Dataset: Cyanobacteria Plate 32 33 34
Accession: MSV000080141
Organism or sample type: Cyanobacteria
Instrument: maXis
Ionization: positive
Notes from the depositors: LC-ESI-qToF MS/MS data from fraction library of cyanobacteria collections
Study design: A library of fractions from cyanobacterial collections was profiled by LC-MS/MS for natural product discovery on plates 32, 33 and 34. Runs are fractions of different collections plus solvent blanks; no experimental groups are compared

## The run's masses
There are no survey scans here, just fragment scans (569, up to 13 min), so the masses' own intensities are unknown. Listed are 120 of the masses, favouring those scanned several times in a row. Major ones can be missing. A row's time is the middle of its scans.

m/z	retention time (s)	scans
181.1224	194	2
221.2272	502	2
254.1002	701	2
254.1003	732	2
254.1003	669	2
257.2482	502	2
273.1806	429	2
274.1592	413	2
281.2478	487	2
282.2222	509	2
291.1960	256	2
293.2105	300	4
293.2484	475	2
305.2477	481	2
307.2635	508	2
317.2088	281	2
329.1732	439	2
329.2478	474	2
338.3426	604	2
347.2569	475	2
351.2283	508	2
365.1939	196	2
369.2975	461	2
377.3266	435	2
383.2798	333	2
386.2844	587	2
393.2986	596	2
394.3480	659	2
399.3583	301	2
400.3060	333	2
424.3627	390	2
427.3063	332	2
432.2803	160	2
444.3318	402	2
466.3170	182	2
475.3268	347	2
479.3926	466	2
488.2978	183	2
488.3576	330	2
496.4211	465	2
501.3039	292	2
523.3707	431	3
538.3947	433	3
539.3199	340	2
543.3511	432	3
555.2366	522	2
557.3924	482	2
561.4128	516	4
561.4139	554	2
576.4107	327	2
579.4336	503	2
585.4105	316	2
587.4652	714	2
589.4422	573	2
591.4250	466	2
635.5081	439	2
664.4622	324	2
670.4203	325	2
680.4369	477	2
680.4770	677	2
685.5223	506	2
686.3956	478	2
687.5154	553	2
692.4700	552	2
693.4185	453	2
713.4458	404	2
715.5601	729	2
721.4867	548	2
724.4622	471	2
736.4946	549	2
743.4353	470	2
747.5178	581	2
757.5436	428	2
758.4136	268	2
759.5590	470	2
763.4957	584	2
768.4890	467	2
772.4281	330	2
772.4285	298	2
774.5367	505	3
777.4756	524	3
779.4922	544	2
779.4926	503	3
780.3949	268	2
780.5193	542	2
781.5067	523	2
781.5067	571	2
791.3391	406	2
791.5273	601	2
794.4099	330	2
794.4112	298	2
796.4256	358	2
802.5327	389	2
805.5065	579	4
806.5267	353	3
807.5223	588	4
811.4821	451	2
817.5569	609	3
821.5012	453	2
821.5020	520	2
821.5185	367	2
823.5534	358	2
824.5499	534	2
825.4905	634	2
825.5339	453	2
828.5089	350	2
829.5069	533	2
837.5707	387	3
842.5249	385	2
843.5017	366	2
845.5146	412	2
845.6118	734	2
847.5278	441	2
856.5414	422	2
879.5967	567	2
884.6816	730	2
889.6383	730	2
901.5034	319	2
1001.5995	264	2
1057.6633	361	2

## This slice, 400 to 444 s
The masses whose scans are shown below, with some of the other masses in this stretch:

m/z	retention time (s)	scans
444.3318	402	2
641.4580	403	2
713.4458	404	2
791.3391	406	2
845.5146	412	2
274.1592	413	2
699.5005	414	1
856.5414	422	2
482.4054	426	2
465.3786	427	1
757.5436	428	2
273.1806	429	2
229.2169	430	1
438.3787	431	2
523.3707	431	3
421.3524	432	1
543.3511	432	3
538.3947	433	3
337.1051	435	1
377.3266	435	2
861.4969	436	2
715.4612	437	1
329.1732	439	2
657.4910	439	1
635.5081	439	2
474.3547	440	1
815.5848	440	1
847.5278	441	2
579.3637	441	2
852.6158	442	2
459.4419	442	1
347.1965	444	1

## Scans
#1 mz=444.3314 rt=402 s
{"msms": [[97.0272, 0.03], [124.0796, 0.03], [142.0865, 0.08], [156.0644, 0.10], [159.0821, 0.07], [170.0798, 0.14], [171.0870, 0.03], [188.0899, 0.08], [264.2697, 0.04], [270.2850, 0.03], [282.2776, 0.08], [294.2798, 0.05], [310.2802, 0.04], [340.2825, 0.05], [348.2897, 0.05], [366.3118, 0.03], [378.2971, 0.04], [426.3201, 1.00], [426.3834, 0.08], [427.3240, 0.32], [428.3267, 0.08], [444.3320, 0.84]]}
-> Tentative composition C24H46NO6+.
Peak formulas, by exact mass:
142.0865 = C7H12NO2+
156.0644 = C7H10NO3+
282.2776 = C18H36NO+
294.2798 = C19H36NO+
340.2825 = C20H38NO3+
348.2897 = C22H38NO2+
426.3201 = C24H44NO5+ (loss of H2O)
444.3320 = C24H46NO6+ (precursor)

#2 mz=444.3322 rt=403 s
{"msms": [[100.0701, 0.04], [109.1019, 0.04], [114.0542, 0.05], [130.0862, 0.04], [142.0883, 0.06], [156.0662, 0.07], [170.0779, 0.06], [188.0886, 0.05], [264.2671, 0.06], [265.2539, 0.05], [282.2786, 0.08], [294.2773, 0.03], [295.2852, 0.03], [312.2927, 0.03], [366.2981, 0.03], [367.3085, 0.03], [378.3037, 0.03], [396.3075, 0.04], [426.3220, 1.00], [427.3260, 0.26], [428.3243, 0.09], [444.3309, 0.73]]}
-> Tentative composition C24H46NO6+.
Peak formulas, by exact mass:
114.0542 = C5H8NO2+
130.0862 = C6H12NO2+
156.0662 = C7H10NO3+
264.2671 = C18H34N+
265.2539 = C18H33O+
282.2786 = C18H36NO+
426.3220 = C24H44NO5+ (loss of H2O)
444.3309 = C24H46NO6+ (precursor)

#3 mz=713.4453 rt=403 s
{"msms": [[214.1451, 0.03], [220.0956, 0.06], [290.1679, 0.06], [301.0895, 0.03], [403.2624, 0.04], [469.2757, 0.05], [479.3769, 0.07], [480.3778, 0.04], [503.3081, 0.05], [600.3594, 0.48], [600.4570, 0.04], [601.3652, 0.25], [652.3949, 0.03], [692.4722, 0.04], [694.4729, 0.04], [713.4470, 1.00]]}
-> Ion C37H62N4NaO8+, likely [M+Na]+ of C37H62N4O8; structure open. This scan alone may not settle the call.
Peak formulas, by exact mass:
214.1451 = C11H20NO3+
290.1679 = C10H25N3NaO5+
403.2624 = C26H36NaO2+
600.3594 = C31H51N3NaO7+
601.3652 = C31H52N3NaO7+•
652.3949 = C35H55N3NaO7+ (loss of C2H7NO)
713.4470 = C37H62N4NaO8+ (precursor)

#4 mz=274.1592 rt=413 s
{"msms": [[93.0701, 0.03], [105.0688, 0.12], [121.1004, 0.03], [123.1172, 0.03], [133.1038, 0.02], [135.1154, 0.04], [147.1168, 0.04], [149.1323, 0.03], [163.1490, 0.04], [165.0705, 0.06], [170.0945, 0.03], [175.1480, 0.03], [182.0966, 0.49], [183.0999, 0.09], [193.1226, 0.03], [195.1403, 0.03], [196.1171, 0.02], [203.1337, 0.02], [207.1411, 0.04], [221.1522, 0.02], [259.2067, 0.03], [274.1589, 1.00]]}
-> Ion C20H20N+, likely [M+H]+ of C20H19N; structure open. This scan alone may not settle the call.
Peak formulas, by exact mass:
93.0701 = C7H9+
105.0688 = C8H9+
121.1004 = C9H13+
147.1168 = C11H15+
165.0705 = C13H9+
182.0966 = C13H12N+ (loss of C7H8)
274.1589 = C20H20N+ (precursor)

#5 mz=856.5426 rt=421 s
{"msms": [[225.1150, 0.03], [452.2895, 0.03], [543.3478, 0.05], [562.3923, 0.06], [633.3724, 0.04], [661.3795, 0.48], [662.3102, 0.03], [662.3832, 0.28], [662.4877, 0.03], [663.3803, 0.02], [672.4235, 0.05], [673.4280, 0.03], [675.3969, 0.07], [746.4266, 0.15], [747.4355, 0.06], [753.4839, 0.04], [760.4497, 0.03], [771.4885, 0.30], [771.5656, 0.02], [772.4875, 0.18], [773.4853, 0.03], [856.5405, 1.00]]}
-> Ion C44H75N5NaO10+, likely [M+Na]+ of C44H75N5O10; structure open. Class: Peptidomimetics.
Peak formulas, by exact mass:
662.3832 = C34H57NNaO10+
746.4266 = C36H61N5NaO10+
856.5405 = C44H75N5NaO10+ (precursor)
Ranked candidates for C44H75N5O10 [M+Na]+:
0.10 Aurilide B, CCC=C(C)C1OC(=O)C(C)N(C)C(=O)C(C(C)C)NC(=O)CN(C)C(=O)C(C(C)CC)N(C)C(=O)C(C(C)C)NC(=O)C(C(C)CC)OC(=O)C(C)=CCC(O)C1C
0.04 Aurilide A, CCC=C(C)C1OC(=O)C(C)N(C)C(=O)C(C(C)C)NC(=O)CN(C)C(=O)C(CC(C)C)N(C)C(=O)C(C(C)C)NC(=O)C(C(C)CC)OC(=O)C(C)=CCC(O)C1C
0.86 none of these

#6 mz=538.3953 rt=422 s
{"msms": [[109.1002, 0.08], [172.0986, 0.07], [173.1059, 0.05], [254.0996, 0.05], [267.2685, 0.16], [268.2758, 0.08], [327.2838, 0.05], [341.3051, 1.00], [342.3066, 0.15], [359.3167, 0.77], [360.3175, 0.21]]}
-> Tentatively the lipid MGMG 18:0 (C27H52O9, [M+NH4]+).
Peak formulas, by exact mass:
109.1002 = C8H13+
267.2685 = C18H35O+
341.3051 = C21H41O3+
359.3167 = C21H43O4+

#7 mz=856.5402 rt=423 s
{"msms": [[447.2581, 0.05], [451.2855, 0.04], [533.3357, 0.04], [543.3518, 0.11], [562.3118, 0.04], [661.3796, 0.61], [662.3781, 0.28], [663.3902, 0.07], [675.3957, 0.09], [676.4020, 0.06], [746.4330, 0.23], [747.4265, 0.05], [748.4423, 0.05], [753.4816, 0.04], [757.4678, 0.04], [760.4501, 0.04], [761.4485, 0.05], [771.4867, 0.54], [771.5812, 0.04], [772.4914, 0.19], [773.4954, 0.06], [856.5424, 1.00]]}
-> Ion C44H75N5NaO10+, likely [M+Na]+ of C44H75N5O10; structure open.
Peak formulas, by exact mass:
662.3781 = C33H52N5O9+
856.5424 = C44H75N5NaO10+ (precursor)
Ranked candidates for C44H75N5O10 [M+Na]+:
0.10 Aurilide B, CCC=C(C)C1OC(=O)C(C)N(C)C(=O)C(C(C)C)NC(=O)CN(C)C(=O)C(C(C)CC)N(C)C(=O)C(C(C)C)NC(=O)C(C(C)CC)OC(=O)C(C)=CCC(O)C1C
0.04 Aurilide A, CCC=C(C)C1OC(=O)C(C)N(C)C(=O)C(C(C)C)NC(=O)CN(C)C(=O)C(CC(C)C)N(C)C(=O)C(C(C)C)NC(=O)C(C(C)CC)OC(=O)C(C)=CCC(O)C1C
0.86 none of these

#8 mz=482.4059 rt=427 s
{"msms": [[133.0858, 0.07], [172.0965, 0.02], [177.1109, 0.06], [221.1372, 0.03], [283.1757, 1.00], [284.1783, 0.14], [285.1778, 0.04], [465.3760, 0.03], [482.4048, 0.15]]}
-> Ion C25H56NO7+, likely [M+NH4]+ of C25H52O7; structure open.
Peak formulas, by exact mass:
283.1757 = C12H27O7+
482.4048 = C25H56NO7+ (precursor)
Ranked candidates for C25H52O7 [M+NH4]+:
0.24 CCCCCCCCCCCCCOCCOCCOCCOCCOCCOCCO
0.08 CCCCCCCCCCCC(C)OCCOCCOCCOCCOCCOCCO (in silico)
0.68 none of these

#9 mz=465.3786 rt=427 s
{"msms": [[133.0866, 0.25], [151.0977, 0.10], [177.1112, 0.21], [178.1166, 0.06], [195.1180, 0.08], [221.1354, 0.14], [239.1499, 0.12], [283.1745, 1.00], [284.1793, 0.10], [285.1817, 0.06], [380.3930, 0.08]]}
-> Comes out with scan 8, and the two masses fit one molecule, C25H52O7, as [M+NH4]+ there and [M+H]+ here. So this ion is probably C25H53O7+.
Peak formulas, by exact mass:
239.1499 = C10H23O6+
283.1745 = C12H27O7+
Ranked candidates for C25H52O7 [M+H]+:
0.08 CCCCCCCCCCCCCOCCOCCOCCOCCOCCOCCO
0.04 CCCCCCCCC(CCCC)OCCOCCOCCOCCOCCOCCO
0.04 CCCCCCCC(CCCCC)OCCOCCOCCOCCOCCOCCO
0.03 CCCCCCCCCCCC(C)OCCOCCOCCOCCOCCOCCO (in silico)
0.81 none of these

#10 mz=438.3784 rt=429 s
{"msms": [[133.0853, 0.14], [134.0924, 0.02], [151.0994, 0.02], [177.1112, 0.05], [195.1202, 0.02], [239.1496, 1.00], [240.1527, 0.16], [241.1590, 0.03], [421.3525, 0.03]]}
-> Ion C23H52NO6+, likely [M+NH4]+ of C23H48O6; structure open.
Peak formulas, by exact mass:
239.1496 = C10H23O6+
Ranked candidates for C23H48O6 [M+NH4]+:
0.16 2-[2-[2-[2-(2-tridecoxyethoxy)ethoxy]ethoxy]ethoxy]ethanol, CCCCCCCCCCCCCOCCOCCOCCOCCOCCO
0.12 CCCCCCCCCCCC(C)OCCOCCOCCOCCOCCO (in silico)
0.72 none of these

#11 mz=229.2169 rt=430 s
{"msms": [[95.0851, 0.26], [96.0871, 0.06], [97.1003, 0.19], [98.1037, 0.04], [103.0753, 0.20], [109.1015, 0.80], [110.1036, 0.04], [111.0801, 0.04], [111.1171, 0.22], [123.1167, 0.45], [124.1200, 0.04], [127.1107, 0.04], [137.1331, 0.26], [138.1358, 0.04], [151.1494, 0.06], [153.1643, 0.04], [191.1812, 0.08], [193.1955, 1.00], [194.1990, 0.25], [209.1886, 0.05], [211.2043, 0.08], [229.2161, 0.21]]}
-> Ion C14H29O2+, likely [M+H]+ of C14H28O2; structure open.
Peak formulas, by exact mass:
95.0851 = C7H11+
97.1003 = C7H13+
103.0753 = C5H11O2+
109.1015 = C8H13+
111.0801 = C7H11O+
111.1171 = C8H15+
123.1167 = C9H15+
127.1107 = C8H15O+
153.1643 = C11H21+ (loss of C3H8O2)
193.1955 = C14H25+ (loss of 2 H2O)
211.2043 = C14H27O+ (loss of H2O)
229.2161 = C14H29O2+ (precursor)

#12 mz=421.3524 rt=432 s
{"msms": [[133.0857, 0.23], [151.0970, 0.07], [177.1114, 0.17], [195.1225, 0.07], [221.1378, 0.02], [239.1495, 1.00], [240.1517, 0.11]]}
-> Elutes with scan 10, and together they fit one molecule, C23H48O6, as [M+NH4]+ there and [M+H]+ here. The ion is then C23H49O6+.
Peak formulas, by exact mass:
151.0970 = C6H15O4+
195.1225 = C8H19O5+
239.1495 = C10H23O6+
Ranked candidates for C23H48O6 [M+H]+:
0.46 2-[2-[2-[2-(2-tridecoxyethoxy)ethoxy]ethoxy]ethoxy]ethanol, CCCCCCCCCCCCCOCCOCCOCCOCCOCCO
0.04 CC(C)CC(C)CC(C)CC(C)COCCOCCOCCOCCOCCO
0.03 CC(C)CC(C)CCCC(C)CCOCCOCCOCCOCCOCCO
0.47 none of these

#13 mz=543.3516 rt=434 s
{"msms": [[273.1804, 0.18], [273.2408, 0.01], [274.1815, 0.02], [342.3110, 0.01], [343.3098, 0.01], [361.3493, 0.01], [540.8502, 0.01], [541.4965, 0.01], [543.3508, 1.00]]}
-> This mass peaks at the same time as that of scan 6, and together they fit one molecule, C27H52O9, as [M+NH4]+ there and [M+Na]+ here. So this ion is probably C27H52NaO9+.

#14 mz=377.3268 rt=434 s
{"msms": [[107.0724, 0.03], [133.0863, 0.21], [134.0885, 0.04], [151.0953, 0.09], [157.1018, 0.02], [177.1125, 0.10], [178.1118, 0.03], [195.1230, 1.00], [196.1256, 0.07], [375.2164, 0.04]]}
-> [M+H]+ of C21H44O5; a weak lead is 2-[2-[2-(2-tridecoxyethoxy)ethoxy]ethoxy]ethanol, CCCCCCCCCCCCCOCCOCCOCCOCCO or something close to it.
Peak formulas, by exact mass:
195.1230 = C8H19O5+

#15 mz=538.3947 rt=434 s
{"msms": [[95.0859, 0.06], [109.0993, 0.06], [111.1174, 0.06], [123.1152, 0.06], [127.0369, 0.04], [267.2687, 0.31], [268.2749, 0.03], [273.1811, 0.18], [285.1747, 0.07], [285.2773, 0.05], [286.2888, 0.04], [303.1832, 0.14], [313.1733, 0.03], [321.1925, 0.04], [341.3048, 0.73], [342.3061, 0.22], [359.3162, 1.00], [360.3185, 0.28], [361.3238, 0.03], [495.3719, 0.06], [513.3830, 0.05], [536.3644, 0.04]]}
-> Small ions: 111.1174 C8H15+, 95.0859 C7H11+.

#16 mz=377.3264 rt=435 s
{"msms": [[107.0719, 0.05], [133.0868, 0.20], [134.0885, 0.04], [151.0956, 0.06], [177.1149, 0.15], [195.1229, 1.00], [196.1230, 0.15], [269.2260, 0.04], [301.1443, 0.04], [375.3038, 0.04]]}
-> The ion is C21H45O5+. Another ion of the same compound would help confirm this.
Peak formulas, by exact mass:
151.0956 = C6H15O4+
195.1229 = C8H19O5+

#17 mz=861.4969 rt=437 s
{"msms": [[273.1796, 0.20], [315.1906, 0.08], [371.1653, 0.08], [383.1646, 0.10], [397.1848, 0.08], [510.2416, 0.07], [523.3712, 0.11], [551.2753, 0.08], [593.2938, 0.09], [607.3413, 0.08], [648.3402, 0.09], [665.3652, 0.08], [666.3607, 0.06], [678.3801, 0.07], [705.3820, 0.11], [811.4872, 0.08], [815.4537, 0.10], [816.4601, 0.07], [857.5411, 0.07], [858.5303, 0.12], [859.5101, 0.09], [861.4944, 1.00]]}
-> Mass differences fit C2H6O to 815.4537.

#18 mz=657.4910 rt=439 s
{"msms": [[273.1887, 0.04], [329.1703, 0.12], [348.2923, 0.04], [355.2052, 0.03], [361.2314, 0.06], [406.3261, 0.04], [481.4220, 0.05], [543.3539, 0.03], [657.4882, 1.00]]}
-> Ion C35H70NaO9+, likely [M+Na]+ of C35H70O9; structure open. Another ion of the same compound would help confirm this.

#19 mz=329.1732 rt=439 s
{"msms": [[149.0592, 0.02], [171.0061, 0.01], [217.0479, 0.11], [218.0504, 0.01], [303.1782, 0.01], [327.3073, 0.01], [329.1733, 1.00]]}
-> Ion C18H26NaO4+, likely [M+Na]+ of C18H26O4; structure open.
Peak formulas, by exact mass:
149.0592 = C9H9O2+
217.0479 = C10H10NaO4+
329.1733 = C18H26NaO4+ (precursor)
Ranked candidates for C18H26O4 [M+Na]+:
0.18 1-O-ethyl 2-O-(2-ethylhexyl) benzene-1,2-dicarboxylate, CCCCC(CC)COC(=O)c1ccccc1C(=O)OCC
0.09 1-O-ethyl 2-O-octan-2-yl benzene-1,2-dicarboxylate, CCCCCCC(C)OC(=O)c1ccccc1C(=O)OCC
0.73 none of these

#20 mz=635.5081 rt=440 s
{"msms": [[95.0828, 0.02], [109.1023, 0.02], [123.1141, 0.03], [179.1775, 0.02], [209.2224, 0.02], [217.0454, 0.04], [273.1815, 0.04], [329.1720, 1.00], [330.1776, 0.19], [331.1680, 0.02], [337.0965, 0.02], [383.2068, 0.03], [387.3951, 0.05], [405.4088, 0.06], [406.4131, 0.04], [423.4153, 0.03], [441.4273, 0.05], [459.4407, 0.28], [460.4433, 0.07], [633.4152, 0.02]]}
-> Appears at about the same time as scan 18, and the two masses fit one molecule, C35H70O9, as [M+Na]+ there and [M+H]+ here. That would make the ion C35H71O9+.

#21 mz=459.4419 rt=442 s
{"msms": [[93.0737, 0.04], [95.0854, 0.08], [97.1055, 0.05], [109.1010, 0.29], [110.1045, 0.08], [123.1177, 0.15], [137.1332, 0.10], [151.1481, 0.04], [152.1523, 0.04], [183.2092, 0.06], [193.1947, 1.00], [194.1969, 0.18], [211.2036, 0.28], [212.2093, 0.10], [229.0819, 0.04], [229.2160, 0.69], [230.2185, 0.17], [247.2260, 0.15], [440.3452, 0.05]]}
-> Formula candidates: C28H59O4+ 0.70. Top candidate: [M+H]+ of C28H58O4. Under C28H59O4+: assigned ions: 247.2260 C14H31O3+, 229.2160 C14H29O2+, 193.1947 C14H25+, 151.1481 C11H19+, 137.1332 C10H17+, 123.1177 C9H15+, 109.1010 C8H13+, 95.0854 C7H11+.

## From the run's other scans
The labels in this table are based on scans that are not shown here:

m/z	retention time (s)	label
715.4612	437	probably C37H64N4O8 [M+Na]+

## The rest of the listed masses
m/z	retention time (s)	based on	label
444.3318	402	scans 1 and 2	tentatively C24H46NO6+
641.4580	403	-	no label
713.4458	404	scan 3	probably C37H62N4O8 [M+Na]+
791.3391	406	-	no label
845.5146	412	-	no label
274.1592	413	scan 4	probably C20H19N [M+H]+
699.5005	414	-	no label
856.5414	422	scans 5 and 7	probably C44H75N5O10 [M+Na]+
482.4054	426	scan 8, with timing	probably [M+NH4]+ of the molecule that gives 465.3786 (C25H52O7)
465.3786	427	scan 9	probably C25H52O7 [M+H]+
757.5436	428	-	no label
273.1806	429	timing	probably [M+2Na-H]+ of the molecule that gives 229.2169 (C14H28O2)
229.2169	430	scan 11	probably C14H28O2 [M+H]+
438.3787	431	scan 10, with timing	probably [M+NH4]+ of the molecule that gives 421.3524 (C23H48O6)
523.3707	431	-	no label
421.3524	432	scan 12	probably C23H48O6 [M+H]+
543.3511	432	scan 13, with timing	probably [M+Na]+ of the molecule that gives 538.3947 (tentatively MGMG 18:0)
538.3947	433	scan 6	tentatively MGMG 18:0, C27H52O9 [M+NH4]+
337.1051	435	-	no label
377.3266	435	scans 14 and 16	tentatively 2-[2-[2-(2-tridecoxyethoxy)ethoxy]ethoxy]ethanol or an isomer, C21H44O5 [M+H]+, usually a lab contaminant
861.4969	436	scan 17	no label
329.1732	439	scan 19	probably C18H26O4 [M+Na]+
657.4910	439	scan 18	probably C35H70O9 [M+Na]+
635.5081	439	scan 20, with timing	probably [M+H]+ of the molecule that gives 657.4910 (C35H70O9)
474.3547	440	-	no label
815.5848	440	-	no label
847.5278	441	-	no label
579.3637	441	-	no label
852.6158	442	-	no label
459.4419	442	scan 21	no label
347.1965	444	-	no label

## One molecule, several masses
- At 427 s, 2 masses probably come from one molecule, C25H52O7: 465.3786 [M+H]+ and 482.4054 [M+NH4]+.
- At 430 s, 2 masses probably come from one molecule, C14H28O2: 229.2169 [M+H]+ and 273.1806 [M+2Na-H]+.
- At 432 s, 2 masses probably come from one molecule, C23H48O6: 421.3524 [M+H]+ and 438.3787 [M+NH4]+.
- At 433 s, 2 masses probably come from one molecule, tentatively MGMG 18:0 (C27H52O9): 538.3947 [M+NH4]+ and 543.3511 [M+Na]+.
- At 439 s, 2 masses probably come from one molecule, C35H70O9: 657.4910 [M+Na]+ and 635.5081 [M+H]+.